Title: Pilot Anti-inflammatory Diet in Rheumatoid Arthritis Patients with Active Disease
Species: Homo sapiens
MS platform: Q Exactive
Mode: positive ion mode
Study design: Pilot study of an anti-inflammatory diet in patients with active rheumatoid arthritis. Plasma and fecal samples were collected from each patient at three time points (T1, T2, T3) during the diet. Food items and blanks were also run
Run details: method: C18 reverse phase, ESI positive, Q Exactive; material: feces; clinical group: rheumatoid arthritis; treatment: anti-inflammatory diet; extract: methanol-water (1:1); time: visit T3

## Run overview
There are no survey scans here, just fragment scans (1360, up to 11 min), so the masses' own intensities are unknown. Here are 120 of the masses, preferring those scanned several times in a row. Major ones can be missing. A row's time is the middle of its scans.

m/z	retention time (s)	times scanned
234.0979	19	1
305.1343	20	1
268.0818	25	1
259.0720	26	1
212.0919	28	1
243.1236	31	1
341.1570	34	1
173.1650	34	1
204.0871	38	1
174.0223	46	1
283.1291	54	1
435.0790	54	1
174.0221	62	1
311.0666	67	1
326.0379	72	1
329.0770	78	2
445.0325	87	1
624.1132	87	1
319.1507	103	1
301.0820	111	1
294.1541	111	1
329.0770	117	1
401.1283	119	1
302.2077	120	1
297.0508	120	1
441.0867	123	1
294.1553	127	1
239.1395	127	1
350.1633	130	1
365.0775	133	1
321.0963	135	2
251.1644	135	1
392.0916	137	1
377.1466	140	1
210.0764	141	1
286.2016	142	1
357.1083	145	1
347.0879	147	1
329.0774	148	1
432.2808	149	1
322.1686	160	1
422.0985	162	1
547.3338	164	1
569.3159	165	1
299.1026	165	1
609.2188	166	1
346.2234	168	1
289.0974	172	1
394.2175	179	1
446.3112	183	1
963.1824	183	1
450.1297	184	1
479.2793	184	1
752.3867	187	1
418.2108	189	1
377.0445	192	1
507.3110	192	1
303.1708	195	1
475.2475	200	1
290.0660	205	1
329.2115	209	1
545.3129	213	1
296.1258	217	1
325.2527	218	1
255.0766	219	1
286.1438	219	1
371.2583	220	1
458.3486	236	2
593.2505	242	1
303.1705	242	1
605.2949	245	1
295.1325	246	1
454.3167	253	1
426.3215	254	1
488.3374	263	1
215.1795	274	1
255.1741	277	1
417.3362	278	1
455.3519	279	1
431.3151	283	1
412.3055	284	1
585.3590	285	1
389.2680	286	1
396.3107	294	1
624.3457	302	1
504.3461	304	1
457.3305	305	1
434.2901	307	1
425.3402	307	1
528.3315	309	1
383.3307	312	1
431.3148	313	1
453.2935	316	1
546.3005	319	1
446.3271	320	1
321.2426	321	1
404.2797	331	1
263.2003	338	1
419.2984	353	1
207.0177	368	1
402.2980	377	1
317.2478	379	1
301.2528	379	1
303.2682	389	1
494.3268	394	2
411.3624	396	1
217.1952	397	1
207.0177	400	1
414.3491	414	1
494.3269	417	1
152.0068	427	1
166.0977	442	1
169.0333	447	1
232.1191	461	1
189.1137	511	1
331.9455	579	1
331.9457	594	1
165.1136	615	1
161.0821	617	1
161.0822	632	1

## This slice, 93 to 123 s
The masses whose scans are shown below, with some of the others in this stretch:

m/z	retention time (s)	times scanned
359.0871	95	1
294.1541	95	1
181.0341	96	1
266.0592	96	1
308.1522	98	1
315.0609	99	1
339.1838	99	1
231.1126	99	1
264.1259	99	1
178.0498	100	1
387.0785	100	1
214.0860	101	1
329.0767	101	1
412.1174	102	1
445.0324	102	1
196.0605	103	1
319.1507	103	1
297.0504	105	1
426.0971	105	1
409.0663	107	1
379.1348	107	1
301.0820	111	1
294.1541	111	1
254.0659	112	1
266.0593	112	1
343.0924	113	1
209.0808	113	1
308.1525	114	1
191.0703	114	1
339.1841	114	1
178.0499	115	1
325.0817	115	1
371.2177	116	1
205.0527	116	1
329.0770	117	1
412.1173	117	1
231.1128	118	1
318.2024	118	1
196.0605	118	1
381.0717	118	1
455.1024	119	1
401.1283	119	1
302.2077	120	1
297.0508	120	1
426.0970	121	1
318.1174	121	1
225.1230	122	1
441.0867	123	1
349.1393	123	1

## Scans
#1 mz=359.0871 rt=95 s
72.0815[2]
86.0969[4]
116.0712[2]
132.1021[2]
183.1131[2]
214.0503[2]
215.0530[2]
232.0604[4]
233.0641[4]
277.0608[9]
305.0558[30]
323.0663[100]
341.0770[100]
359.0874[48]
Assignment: C17H15N2O7+ fits the precursor's mass; [M+H]+ of C17H14N2O7. Structure not assigned.
Peaks:
- m/z 277.0608 C16H9N2O3+
- m/z 305.0558 C17H9N2O4+ (loss of 3 H2O)
- m/z 323.0663 C17H11N2O5+ (loss of 2 H2O)
- m/z 341.0770 C17H13N2O6+ (loss of H2O)
- m/z 359.0874 C17H15N2O7+ (precursor)

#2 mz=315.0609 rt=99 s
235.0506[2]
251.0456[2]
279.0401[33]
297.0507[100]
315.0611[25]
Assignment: C15H11N2O6+; most likely C15H10N2O6 as [M+H]+. No structure assigned.
Peaks:
- m/z 297.0507 C15H9N2O5+ (loss of H2O)
- m/z 315.0611 C15H11N2O6+ (precursor)

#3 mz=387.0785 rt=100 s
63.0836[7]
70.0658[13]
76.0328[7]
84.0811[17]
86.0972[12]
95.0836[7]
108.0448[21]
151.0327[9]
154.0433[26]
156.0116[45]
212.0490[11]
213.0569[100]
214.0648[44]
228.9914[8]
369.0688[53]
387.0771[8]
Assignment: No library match. Formula: undetermined. Mass differences fit H2O to 369.0688. Small ions: 108.0448 C6H6NO+, 86.0972 C5H12N+, 84.0811 C5H10N+, 70.0658 C4H8N+. Often a marker: 84.0811 (lysine or pipecolate immonium); isomers are possible.

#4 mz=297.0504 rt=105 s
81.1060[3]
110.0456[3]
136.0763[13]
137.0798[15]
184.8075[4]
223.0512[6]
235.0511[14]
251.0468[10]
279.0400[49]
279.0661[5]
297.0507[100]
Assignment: Ion formula probably C15H9N2O5+. This ion alone may not settle the call.
Peaks:
- m/z 223.0512 C13H7N2O2+ (loss of C2H2O3)
- m/z 297.0507 C15H9N2O5+ (precursor)

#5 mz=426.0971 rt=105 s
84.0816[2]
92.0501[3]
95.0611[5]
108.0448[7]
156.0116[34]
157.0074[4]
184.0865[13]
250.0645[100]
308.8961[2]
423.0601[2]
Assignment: C17H20N3O8S+; most likely C17H19N3O8S as [M+H]+. No structure assigned.
Ranked candidates for C17H19N3O8S [M+H]+:
- Nc1ccc(S(=O)(=O)N(c2ccccn2)C2OC(C(=O)O)C(O)C(O)C2O)cc1: 0.47
- O=C(O)C1OC(Nc2ccc(S(=O)(=O)Nc3ccccn3)cc2)C(O)C(O)C1O: 0.06
- not listed: 0.47
Peaks:
- m/z 95.0611 C5H7N2+
- m/z 108.0448 C6H6NO+
- m/z 156.0116 C6H6NO2S+
- m/z 184.0865 C11H10N3+
- m/z 250.0645 C11H12N3O2S+

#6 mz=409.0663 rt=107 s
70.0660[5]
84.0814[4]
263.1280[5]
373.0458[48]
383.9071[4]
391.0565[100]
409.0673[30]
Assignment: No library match. Formula candidates: C20H13N2O8+ 0.76; C17H19ClNaO8+ 0.19. Top candidate: [M+H]+ of C20H12N2O8. Mass differences fit H2O to 391.0565, 2 H2O to 373.0458.

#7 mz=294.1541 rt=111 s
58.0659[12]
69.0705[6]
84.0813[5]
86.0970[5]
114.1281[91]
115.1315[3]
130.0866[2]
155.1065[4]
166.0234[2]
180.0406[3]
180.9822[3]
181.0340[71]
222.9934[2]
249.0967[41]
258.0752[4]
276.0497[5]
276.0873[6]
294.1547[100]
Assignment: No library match. Formula: undetermined. Mass differences fit C2H7N to 249.0967. Small ions: 114.1281 C7H16N+, 86.0970 C5H12N+, 84.0813 C5H10N+, 69.0705 C5H9+.

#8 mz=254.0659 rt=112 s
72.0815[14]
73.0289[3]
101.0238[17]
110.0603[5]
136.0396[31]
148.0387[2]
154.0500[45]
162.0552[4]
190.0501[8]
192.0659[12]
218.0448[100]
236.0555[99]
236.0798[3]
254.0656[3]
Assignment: C11H12NO6+; most likely C11H11NO6 as [M+H]+. No structure assigned. Class: Benzene and substituted derivatives.
Ranked candidates for C11H11NO6 [M+H]+:
- 5-(3-carboxypropanoylamino)-2-hydroxybenzoic acid, O=C(O)CCC(=O)Nc1ccc(O)c(C(=O)O)c1: 0.49
- 4-(3-carboxypropanoylamino)-2-hydroxybenzoic acid, O=C(O)CCC(=O)Nc1ccc(C(=O)O)c(O)c1: 0.12
- not listed: 0.39
Peaks:
- m/z 101.0238 C4H5O3+
- m/z 110.0603 C6H8NO+
- m/z 136.0396 C7H6NO2+
- m/z 154.0500 C7H8NO3+
- m/z 162.0552 C9H8NO2+ (loss of C2H4O4)
- m/z 190.0501 C10H8NO3+ (loss of CH2O2 + H2O)
- m/z 192.0659 C10H10NO3+ (loss of CH2O3)
- m/z 218.0448 C11H8NO4+ (loss of 2 H2O)
- m/z 236.0555 C11H10NO5+ (loss of H2O)
- m/z 254.0656 C11H12NO6+ (precursor)

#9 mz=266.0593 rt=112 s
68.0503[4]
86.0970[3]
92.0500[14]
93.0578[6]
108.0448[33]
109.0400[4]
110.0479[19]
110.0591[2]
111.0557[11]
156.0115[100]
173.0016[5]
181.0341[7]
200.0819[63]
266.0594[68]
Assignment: C11H12N3O3S+; most likely C11H11N3O3S as [M+H]+. No structure assigned.
Ranked candidates for C11H11N3O3S [M+H]+:
- 5-Hydroxysulfapyridine, Nc1ccc(S(=O)(=O)Nc2ccc(O)cn2)cc1: 0.36
- Nc1ccc(S(=O)(=O)Nc2ncccc2O)cc1 (in silico): 0.05
- not listed: 0.59
Peaks:
- m/z 68.0503 C4H6N+
- m/z 92.0500 C6H6N+
- m/z 108.0448 C6H6NO+
- m/z 109.0400 C5H5N2O+
- m/z 110.0479 C5H6N2O+•
- m/z 111.0557 C5H7N2O+
- m/z 156.0115 C6H6NO2S+
- m/z 173.0016 C5H5N2O3S+ (loss of C6H7N)
- m/z 200.0819 C11H10N3O+ (loss of H2O2S)
- m/z 266.0594 C11H12N3O3S+ (precursor)

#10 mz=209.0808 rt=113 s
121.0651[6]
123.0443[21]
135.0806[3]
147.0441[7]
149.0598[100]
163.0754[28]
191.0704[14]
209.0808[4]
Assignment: Composition C11H13O4+; not identified further.
Peaks:
- m/z 121.0651 C8H9O+ (loss of C3H4O3)
- m/z 123.0443 C7H7O2+ (loss of C4H6O2)
- m/z 147.0441 C9H7O2+ (loss of C2H6O2)
- m/z 149.0598 C9H9O2+ (loss of C2H4O2)
- m/z 163.0754 C10H11O2+ (loss of CH2O2)
- m/z 191.0704 C11H11O3+ (loss of H2O)
- m/z 209.0808 C11H13O4+ (precursor)

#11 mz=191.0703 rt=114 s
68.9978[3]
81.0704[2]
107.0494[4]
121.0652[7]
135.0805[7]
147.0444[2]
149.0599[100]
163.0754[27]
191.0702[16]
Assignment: Composition C11H11O3+; not identified further.
Peaks:
- m/z 107.0494 C7H7O+ (loss of C4H4O2)
- m/z 121.0652 C8H9O+ (loss of C3H2O2)
- m/z 135.0805 C9H11O+ (loss of C2O2)
- m/z 149.0599 C9H9O2+ (loss of C2H2O)
- m/z 163.0754 C10H11O2+ (loss of CO)
- m/z 191.0702 C11H11O3+ (precursor)

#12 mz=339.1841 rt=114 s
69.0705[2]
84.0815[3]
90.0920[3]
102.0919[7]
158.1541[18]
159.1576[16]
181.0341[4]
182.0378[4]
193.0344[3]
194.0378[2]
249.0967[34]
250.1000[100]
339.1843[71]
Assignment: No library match. Formula: undetermined. Small ions: 158.1541 C9H20NO+, 102.0919 C5H12NO+.

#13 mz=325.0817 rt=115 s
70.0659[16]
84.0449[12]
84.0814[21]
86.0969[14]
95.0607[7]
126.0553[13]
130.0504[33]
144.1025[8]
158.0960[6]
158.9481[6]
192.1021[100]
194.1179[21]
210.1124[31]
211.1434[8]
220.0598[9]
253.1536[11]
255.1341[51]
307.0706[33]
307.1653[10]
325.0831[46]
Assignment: Ion formula probably C17H13N2O5+. This ion alone may not settle the call.

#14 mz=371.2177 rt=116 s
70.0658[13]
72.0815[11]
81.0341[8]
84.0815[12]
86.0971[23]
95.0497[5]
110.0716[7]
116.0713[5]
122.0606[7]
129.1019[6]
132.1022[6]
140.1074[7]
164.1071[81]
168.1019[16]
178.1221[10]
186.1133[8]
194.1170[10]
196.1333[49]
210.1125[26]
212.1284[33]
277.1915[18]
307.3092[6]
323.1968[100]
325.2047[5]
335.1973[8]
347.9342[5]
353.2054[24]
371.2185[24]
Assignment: Ion formula probably C18H31N2O6+.
Peaks:
- m/z 70.0658 C4H8N+
- m/z 72.0815 C4H10N+
- m/z 81.0341 C5H5O+
- m/z 84.0815 C5H10N+
- m/z 86.0971 C5H12N+
- m/z 95.0497 C6H7O+
- m/z 116.0713 C5H10NO2+
- m/z 122.0606 C7H8NO+
- m/z 129.1019 C6H13N2O+
- m/z 132.1022 C6H14NO2+
- m/z 140.1074 C8H14NO+
- m/z 164.1071 C10H14NO+
- m/z 168.1019 C9H14NO2+
- m/z 178.1221 C11H16NO+
- m/z 186.1133 C9H16NO3+
- m/z 194.1170 C11H16NO2+
- m/z 196.1333 C11H18NO2+
- m/z 210.1125 C11H16NO3+
- m/z 212.1284 C11H18NO3+
- m/z 277.1915 C16H25N2O2+ (loss of C2H6O4)
- m/z 323.1968 C17H27N2O4+ (loss of CH4O2)
- m/z 335.1973 C18H27N2O4+ (loss of 2 H2O)
- m/z 371.2185 C18H31N2O6+ (precursor)

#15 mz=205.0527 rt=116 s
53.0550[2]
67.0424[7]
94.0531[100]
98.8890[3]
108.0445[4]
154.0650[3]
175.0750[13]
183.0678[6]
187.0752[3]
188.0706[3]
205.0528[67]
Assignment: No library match. Formula candidates: C11H10ClN2+ 0.96. Top candidate: [M+H]+ of C11H9ClN2.

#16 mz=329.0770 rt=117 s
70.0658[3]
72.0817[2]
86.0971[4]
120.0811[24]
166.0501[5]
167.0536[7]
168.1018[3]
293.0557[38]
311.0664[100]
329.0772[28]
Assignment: C16H13N2O6+; most likely C16H12N2O6 as [M+H]+. No structure assigned.
Ranked candidates for C16H12N2O6 [M+H]+:
- Actinocin, Cc1c2oc3c(C)ccc(C(=O)O)c3nc-2c(C(=O)O)c(N)c1=O: 0.21
- O=C(O)c1cc(N=CC=Nc2ccc(O)c(C(=O)O)c2)ccc1O: 0.11
- O=C(O)c1cccc(N=CC=Nc2cccc(C(=O)O)c2O)c1O: 0.07
- O=C(O)c1cc(C=NN=Cc2ccc(O)c(C(=O)O)c2)ccc1O: 0.06
- not listed: 0.55
Peaks:
- m/z 166.0501 C8H8NO3+
- m/z 293.0557 C16H9N2O4+ (loss of 2 H2O)
- m/z 311.0664 C16H11N2O5+ (loss of H2O)
- m/z 329.0772 C16H13N2O6+ (precursor)

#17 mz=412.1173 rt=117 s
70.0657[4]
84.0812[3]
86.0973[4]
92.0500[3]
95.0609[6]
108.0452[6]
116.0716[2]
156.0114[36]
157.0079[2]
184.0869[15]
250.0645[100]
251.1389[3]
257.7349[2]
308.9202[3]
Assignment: C17H22N3O7S+; most likely C17H21N3O7S as [M+H]+. No structure assigned.
Ranked candidates for C17H21N3O7S [M+H]+:
- O=S(=O)(Nc1ccccn1)c1ccc(NC2OC(CO)C(O)C(O)C2O)cc1: 0.25
- Nc1ccc(S(=O)(=O)N(c2ccccn2)C2OC(CO)C(O)C(O)C2O)cc1 (in silico): 0.05
- not listed: 0.70
Peaks:
- m/z 70.0657 C4H8N+
- m/z 86.0973 C5H12N+
- m/z 95.0609 C5H7N2+
- m/z 108.0452 C6H6NO+
- m/z 156.0114 C6H6NO2S+
- m/z 184.0869 C11H10N3+
- m/z 250.0645 C11H12N3O2S+

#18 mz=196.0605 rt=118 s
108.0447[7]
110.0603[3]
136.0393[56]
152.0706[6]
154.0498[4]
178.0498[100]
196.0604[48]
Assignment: C9H10NO4+; most likely C9H9NO4 as [M+H]+. No structure assigned.
Peaks:
- m/z 108.0447 C6H6NO+ (loss of C3H4O3)
- m/z 136.0393 C7H6NO2+ (loss of C2H4O2)
- m/z 152.0706 C8H10NO2+ (loss of CO2)
- m/z 178.0498 C9H8NO3+ (loss of H2O)
- m/z 196.0604 C9H10NO4+ (precursor)

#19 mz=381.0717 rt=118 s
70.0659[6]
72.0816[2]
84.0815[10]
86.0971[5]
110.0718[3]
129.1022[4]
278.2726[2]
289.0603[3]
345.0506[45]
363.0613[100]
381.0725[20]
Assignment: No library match. Formula candidates: C19H13N2O7+ 0.89. Top candidate: [M+H]+ of C19H12N2O7. Mass differences fit H2O to 363.0613, 2 H2O to 345.0506. Small ions: 84.0815 C5H10N+, 70.0659 C4H8N+.

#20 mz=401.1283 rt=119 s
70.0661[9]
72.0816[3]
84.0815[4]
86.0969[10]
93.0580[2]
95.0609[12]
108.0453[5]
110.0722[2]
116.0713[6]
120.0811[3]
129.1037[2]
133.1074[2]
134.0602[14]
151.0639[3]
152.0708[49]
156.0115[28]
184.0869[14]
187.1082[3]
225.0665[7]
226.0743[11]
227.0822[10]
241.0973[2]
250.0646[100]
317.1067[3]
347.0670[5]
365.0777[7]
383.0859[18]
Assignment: C19H21N4O4S+; most likely C19H20N4O4S as [M+H]+. No structure assigned.
Ranked candidates for C19H20N4O4S [M+H]+:
- Cc1ncc(CO)c(CNc2ccc(S(=O)(=O)Nc3ccccn3)cc2)c1O (in silico): 0.22
- not listed: 0.78
Peaks:
- m/z 70.0661 C4H8N+
- m/z 86.0969 C5H12N+
- m/z 95.0609 C5H7N2+
- m/z 108.0453 C6H6NO+
- m/z 116.0713 C5H10NO2+
- m/z 134.0602 C8H8NO+
- m/z 152.0708 C8H10NO2+
- m/z 156.0115 C6H6NO2S+
- m/z 184.0869 C11H10N3+
- m/z 250.0646 C11H12N3O2S+

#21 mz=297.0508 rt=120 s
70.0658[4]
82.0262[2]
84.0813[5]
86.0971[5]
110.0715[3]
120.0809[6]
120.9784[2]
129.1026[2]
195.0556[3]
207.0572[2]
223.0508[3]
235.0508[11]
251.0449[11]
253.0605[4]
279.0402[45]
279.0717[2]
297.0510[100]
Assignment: Ion formula probably C15H9N2O5+. This ion alone may not settle the call.
Peaks:
- m/z 195.0556 C12H7N2O+
- m/z 223.0508 C13H7N2O2+ (loss of C2H2O3)
- m/z 253.0605 C14H9N2O3+ (loss of CO2)
- m/z 297.0510 C15H9N2O5+ (precursor)

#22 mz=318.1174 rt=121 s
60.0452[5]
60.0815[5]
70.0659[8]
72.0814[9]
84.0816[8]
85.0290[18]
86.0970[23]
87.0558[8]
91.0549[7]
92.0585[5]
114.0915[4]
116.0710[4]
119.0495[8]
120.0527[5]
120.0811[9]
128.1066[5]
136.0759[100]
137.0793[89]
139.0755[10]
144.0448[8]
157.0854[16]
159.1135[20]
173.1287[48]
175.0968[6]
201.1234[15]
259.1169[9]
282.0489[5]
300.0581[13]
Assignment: Ion formula probably C16H17N2O5+. The selected precursor is its M+1 isotope peak.

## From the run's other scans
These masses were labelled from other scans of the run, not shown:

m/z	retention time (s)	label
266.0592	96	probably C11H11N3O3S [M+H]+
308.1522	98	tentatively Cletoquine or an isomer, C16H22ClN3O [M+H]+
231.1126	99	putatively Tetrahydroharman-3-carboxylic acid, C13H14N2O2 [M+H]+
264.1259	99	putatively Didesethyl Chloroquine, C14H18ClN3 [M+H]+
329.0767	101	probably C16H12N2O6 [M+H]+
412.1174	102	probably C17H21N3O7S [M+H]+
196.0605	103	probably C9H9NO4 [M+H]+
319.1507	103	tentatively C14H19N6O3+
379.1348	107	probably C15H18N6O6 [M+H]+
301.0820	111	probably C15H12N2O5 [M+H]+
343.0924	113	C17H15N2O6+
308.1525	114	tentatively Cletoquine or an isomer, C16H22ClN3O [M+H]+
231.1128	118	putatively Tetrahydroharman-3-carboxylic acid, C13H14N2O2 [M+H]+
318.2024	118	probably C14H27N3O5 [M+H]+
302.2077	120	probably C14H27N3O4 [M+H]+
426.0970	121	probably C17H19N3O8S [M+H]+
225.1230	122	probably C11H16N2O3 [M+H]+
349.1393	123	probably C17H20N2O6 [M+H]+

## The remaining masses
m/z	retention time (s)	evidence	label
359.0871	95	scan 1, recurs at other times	probably C17H14N2O7 [M+H]+ (perhaps background, or a peak's tail)
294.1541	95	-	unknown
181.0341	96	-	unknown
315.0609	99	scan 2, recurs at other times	probably C15H10N2O6 [M+H]+ (perhaps background, or a peak's tail)
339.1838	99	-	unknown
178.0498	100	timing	probably [M+H-H2O]+ of the molecule that gives 196.0605 (C9H9NO4)
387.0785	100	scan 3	unknown
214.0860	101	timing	probably [M+H-NH3]+ of the molecule that gives 231.1126 (putatively Tetrahydroharman-3-carboxylic acid)
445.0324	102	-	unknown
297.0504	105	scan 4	tentatively C15H9N2O5+
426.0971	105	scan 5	probably C17H19N3O8S [M+H]+
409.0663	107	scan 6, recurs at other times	unknown (perhaps background, or a peak's tail)
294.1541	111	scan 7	unknown
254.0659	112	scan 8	probably C11H11NO6 [M+H]+
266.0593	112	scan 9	probably C11H11N3O3S [M+H]+
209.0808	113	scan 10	C11H13O4+
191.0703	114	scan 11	C11H11O3+
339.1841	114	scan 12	unknown
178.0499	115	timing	probably [M+H-H2O]+ of the molecule that gives 196.0605 (C9H9NO4)
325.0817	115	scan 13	tentatively C17H13N2O5+
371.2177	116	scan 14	tentatively C18H31N2O6+
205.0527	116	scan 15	unknown
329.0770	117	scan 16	probably C16H12N2O6 [M+H]+
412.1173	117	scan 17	probably C17H21N3O7S [M+H]+
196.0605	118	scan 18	probably C9H9NO4 [M+H]+
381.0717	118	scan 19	unknown
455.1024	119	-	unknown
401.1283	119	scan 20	probably C19H20N4O4S [M+H]+
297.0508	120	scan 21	tentatively C15H9N2O5+
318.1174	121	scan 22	perhaps an isotope peak of C16H17N2O5+
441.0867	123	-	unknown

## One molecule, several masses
- At 99 s, 2 masses probably come from one molecule, putatively Tetrahydroharman-3-carboxylic acid (C13H14N2O2): 231.1126 [M+H]+ and 214.0860 [M+H-NH3]+.
- At 103 s, 2 masses probably come from one molecule, C9H9NO4: 196.0605 [M+H]+ and 178.0498 [M+H-H2O]+.
- At 118 s, 2 masses probably come from one molecule, C9H9NO4: 196.0605 [M+H]+ and 178.0499 [M+H-H2O]+.